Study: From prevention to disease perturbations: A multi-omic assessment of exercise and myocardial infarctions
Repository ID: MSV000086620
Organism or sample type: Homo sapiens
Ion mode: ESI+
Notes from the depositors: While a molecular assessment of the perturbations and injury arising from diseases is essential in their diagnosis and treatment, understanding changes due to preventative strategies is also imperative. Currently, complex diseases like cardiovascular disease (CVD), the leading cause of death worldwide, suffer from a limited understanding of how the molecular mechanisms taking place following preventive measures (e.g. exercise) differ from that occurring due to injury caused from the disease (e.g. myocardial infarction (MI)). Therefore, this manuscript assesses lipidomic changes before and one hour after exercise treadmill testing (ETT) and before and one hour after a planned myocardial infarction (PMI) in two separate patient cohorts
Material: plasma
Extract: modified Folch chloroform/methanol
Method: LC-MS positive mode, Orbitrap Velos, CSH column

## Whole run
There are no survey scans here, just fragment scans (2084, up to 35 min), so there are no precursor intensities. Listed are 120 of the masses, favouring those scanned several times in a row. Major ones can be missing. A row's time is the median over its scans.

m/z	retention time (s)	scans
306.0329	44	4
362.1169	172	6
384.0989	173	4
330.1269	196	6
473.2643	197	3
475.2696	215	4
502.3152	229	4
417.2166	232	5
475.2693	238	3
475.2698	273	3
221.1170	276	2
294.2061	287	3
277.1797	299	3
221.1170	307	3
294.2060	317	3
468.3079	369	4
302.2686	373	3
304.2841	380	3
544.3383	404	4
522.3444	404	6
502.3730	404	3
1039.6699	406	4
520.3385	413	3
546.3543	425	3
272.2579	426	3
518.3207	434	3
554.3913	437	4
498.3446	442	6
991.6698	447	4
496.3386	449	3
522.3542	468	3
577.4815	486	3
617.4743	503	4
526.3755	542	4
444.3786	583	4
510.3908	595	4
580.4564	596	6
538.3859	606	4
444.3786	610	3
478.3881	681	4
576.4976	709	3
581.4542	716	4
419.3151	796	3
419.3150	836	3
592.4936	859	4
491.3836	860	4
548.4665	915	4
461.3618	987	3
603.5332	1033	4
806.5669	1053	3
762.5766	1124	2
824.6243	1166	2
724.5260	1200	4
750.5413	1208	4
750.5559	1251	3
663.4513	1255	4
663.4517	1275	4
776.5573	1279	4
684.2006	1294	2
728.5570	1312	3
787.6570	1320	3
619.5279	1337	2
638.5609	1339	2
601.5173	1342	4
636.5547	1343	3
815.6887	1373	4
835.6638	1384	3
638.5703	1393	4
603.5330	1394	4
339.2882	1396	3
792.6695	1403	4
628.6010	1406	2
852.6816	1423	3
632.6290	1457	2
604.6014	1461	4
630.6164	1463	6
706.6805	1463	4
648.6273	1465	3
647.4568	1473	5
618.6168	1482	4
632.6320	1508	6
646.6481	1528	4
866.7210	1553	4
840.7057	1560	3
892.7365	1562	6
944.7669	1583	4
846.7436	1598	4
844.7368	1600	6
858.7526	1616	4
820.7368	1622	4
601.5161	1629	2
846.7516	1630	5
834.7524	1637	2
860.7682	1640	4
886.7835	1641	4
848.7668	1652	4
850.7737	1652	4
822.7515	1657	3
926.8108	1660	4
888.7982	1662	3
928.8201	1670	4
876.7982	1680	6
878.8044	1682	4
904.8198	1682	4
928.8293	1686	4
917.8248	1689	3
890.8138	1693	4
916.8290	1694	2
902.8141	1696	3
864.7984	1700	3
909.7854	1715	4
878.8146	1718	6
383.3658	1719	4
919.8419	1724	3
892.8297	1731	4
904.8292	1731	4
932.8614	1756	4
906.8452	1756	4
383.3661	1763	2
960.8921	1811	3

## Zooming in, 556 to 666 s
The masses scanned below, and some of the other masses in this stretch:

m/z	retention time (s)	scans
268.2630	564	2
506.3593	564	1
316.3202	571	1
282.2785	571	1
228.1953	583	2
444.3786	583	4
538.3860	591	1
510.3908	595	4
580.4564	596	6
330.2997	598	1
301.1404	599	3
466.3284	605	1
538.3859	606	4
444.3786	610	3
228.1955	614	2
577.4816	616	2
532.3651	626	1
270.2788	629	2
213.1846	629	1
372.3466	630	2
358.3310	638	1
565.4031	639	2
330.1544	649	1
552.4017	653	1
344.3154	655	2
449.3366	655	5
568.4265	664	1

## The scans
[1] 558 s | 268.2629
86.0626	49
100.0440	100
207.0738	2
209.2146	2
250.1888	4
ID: Tentative composition C17H34NO+. A better scan would help confirm this. Some main peaks are unassigned, so the spectrum may be mixed.

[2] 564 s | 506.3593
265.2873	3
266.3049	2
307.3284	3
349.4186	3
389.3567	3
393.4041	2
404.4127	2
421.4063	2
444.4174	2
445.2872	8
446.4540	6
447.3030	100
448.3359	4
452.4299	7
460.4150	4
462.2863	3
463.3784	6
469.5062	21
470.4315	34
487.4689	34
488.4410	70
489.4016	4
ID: Tentative composition C26H53NO6P+. Some main peaks are unassigned, so the spectrum may be mixed.

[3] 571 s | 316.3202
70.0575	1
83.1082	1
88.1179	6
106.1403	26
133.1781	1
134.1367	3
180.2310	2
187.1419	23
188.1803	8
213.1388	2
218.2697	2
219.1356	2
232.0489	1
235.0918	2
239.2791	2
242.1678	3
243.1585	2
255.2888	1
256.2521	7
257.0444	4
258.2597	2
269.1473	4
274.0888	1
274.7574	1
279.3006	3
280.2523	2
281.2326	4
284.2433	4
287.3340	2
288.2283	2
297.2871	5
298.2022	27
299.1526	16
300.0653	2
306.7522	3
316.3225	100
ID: Tentative composition C19H42NO2+.

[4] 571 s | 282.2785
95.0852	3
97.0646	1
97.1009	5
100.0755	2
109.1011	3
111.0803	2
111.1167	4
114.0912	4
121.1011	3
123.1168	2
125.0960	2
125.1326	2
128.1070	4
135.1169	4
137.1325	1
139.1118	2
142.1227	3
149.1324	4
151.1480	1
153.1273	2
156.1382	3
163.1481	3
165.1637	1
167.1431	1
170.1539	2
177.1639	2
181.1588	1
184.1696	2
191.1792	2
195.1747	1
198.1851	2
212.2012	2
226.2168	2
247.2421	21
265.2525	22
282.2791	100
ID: Tentatively the lipid FA 18:1 amide (C18H35NO, [M+H]+). (p = 0.61).
Peak formulas, by exact mass:
  282.2791 = precursor
  265.2525 = C18H33O+
  247.2421 = C18H31+
  226.2168 = C14H28NO+
  212.2012 = C13H26NO+
  198.1851 = C12H24NO+
  195.1747 = C13H23O+
  184.1696 = C11H22NO+
  181.1588 = C12H21O+
  170.1539 = C10H20NO+
  167.1431 = C11H19O+
  165.1637 = C12H21+
  156.1382 = C9H18NO+
  153.1273 = C10H17O+
  151.1480 = C11H19+
  149.1324 = C11H17+
  142.1227 = C8H16NO+
  139.1118 = C9H15O+
  137.1325 = C10H17+
  135.1169 = C10H15+
  128.1070 = C7H14NO+
  125.1326 = C9H17+
  125.0960 = C8H13O+
  123.1168 = C9H15+
  121.1011 = C9H13+
  114.0912 = C6H12NO+
  111.1167 = C8H15+
  111.0803 = C7H11O+
  109.1011 = C8H13+
  100.0755 = C5H10NO+
  97.1009 = C7H13+
  97.0646 = C6H9O+
  95.0852 = C7H11+

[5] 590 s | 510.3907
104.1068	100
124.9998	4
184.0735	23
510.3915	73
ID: Likely the lipid LPC O-18:0 (C26H56NO6P, [M+H]+). (p = 0.76).
Peak formulas, by exact mass:
  510.3915 = precursor
  184.0735 = C5H15NO4P+
  124.9998 = C2H6O4P+
  104.1068 = C5H14NO+

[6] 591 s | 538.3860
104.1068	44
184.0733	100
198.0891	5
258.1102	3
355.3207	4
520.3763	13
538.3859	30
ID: [M+H]+ of LPC 19:0, C27H56NO7P (rule-based lipid annotation).
Peak formulas, by exact mass:
  538.3859 = precursor
  520.3763 = C27H55NO6P+
  198.0891 = C6H17NO4P+
  184.0733 = C5H15NO4P+
  104.1068 = C5H14NO+

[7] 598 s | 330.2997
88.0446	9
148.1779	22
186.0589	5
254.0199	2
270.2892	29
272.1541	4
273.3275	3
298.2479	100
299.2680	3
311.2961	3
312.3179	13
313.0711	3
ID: Tentative composition C19H40NO3+.

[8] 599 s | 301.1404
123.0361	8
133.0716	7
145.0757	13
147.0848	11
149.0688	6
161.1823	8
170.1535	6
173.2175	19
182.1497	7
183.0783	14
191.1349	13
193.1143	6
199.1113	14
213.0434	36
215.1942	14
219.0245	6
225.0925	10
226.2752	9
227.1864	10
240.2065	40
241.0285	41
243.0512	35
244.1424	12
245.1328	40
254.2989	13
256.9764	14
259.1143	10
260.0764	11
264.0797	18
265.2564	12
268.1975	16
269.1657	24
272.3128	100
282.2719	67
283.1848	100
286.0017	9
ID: Tentative composition C16H22NaO4+.

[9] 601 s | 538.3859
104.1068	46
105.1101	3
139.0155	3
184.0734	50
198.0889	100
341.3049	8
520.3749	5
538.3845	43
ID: [M+H]+ of LPC 19:0, C27H56NO7P (rule-based lipid annotation).
Peak formulas, by exact mass:
  538.3845 = precursor
  520.3749 = C27H55NO6P+
  341.3049 = C21H41O3+
  198.0889 = C6H17NO4P+
  184.0734 = C5H15NO4P+
  104.1068 = C5H14NO+

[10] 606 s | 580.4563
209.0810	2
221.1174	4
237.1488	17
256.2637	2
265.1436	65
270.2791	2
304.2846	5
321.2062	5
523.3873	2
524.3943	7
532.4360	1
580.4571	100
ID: Tentative composition C34H62NO6+. A better scan would help confirm this. (p = 0.68).
Peak formulas, by exact mass:
  580.4571 = precursor
  524.3943 = C30H54NO6+
  321.2062 = C19H29O4+
  304.2846 = C17H38NO3+
  265.1436 = C15H21O4+
  237.1488 = C14H21O3+
  221.1174 = C13H17O3+

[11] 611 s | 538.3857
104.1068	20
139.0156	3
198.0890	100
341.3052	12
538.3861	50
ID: C27H57NO7P+; most likely C27H56NO7P as [M+H]+. No structure assigned. (p = 0.87).
Peak formulas, by exact mass:
  538.3861 = precursor
  341.3052 = C21H41O3+
  198.0890 = C6H17NO4P+
  104.1068 = C5H14NO+
Candidates, with the chance of each:
  CCCCCCCCCCCCCCCCOCC(COP(=O)([O-])OCCC[N+](C)(C)C)OC(C)=O as [M+H]+: 7%
  CCCCCCCCCCCCCCCCOCC(COP(=O)(OC)OCC[N+](C)(C)C)OC(C)=O as [M]+: 4%
  CCCCCCCCCCCCCCCCCC(=O)OCC(O)COP(=O)([O-])OCCC[N+](C)(C)C as [M+H]+: 4%
  other: 85%

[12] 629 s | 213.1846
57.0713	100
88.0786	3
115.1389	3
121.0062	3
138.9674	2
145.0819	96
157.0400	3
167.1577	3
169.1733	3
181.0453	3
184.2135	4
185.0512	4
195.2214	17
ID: The ion is C13H25O2+. A better scan would help confirm this. Some main peaks are unassigned, so the spectrum may be mixed.

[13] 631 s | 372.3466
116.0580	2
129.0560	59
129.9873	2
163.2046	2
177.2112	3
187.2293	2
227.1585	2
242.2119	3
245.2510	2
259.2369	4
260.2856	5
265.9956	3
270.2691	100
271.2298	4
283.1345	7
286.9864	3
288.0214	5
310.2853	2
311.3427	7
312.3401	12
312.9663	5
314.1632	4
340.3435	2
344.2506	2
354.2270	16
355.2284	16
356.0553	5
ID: Tentative composition C22H46NO3+. Some main peaks are unassigned, so the spectrum may be mixed.

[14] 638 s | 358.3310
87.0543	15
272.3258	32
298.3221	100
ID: Tentative composition C21H44NO3+. A better scan would help confirm this. (p = 0.85)

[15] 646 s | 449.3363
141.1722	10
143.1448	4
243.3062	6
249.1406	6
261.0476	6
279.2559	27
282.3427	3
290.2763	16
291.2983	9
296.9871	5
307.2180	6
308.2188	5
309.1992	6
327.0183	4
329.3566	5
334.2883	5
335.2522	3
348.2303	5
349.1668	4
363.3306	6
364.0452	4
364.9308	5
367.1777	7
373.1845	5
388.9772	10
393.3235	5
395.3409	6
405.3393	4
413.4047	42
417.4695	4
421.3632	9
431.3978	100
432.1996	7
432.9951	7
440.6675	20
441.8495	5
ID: Tentative composition C26H45N2O4+. A better scan would help confirm this. Some main peaks are unassigned, so the spectrum may be mixed.

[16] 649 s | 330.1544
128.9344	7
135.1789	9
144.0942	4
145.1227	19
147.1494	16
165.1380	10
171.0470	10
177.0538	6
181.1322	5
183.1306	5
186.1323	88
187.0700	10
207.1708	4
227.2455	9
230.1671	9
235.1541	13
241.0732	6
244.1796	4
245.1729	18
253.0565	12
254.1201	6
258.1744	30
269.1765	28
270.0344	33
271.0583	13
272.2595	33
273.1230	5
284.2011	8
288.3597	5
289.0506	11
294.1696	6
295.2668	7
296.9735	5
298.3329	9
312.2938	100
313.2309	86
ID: Fragments with one fitting formula: 165.1380 C10H17N2+, 147.1494 C7H19N2O+, 145.1227 C8H17O2+.

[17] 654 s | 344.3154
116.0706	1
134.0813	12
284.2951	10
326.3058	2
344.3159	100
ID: The ion is C20H42NO3+. (p = 0.99).
Peak formulas, by exact mass:
  344.3159 = precursor
  326.3058 = C20H40NO2+
  284.2951 = C18H38NO+
  134.0813 = C5H12NO3+
  116.0706 = C5H10NO2+

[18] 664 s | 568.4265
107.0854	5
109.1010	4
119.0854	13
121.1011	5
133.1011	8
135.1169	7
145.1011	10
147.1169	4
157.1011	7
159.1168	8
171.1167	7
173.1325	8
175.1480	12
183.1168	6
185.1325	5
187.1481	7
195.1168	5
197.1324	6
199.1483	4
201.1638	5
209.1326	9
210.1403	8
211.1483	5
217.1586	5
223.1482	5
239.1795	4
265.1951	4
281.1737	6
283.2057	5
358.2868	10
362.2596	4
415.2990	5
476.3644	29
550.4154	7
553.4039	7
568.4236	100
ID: Mass differences fit H2O to 550.4154. Fragments with one fitting formula: 173.1325 C13H17+, 171.1167 C13H15+, 159.1168 C12H15+, 157.1011 C12H13+, 147.1169 C11H15+, 145.1011 C11H13+, 135.1169 C10H15+, 133.1011 C10H13+, 121.1011 C9H13+, 119.0854 C9H11+, 109.1010 C8H13+, 107.0854 C8H11+. Formula candidates: C36H59NO2P+ 0.28.

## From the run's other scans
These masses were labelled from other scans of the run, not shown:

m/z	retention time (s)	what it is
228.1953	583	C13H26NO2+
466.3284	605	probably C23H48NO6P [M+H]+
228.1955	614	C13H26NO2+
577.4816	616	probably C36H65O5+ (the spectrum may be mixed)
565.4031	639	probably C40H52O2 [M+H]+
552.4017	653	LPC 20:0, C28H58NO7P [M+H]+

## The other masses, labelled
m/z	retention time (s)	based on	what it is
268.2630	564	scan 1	tentatively C17H34NO+ (the spectrum may be mixed)
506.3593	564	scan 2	tentatively C26H53NO6P+ (the spectrum may be mixed)
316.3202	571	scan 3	tentatively C19H42NO2+
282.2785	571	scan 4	tentatively FA 18:1 amide, C18H35NO [M+H]+, usually a lab contaminant
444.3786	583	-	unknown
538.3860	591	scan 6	LPC 19:0, C27H56NO7P [M+H]+
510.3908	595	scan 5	likely LPC O-18:0, C26H56NO6P [M+H]+
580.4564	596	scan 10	tentatively C34H62NO6+
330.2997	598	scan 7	tentatively C19H40NO3+
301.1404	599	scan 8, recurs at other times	tentatively C16H22NaO4+ (perhaps background, or a peak's tail)
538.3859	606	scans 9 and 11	LPC 19:0, C27H56NO7P [M+H]+
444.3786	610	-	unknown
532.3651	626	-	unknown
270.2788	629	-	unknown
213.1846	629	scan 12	probably C13H25O2+ (the spectrum may be mixed)
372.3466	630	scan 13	tentatively C22H46NO3+ (the spectrum may be mixed)
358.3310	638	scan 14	tentatively C21H44NO3+
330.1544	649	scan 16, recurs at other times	unknown (perhaps background, or a peak's tail)
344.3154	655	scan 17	C20H42NO3+
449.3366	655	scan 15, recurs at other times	tentatively C26H45N2O4+ (the spectrum may be mixed) (perhaps background, or a peak's tail)
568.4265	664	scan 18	unknown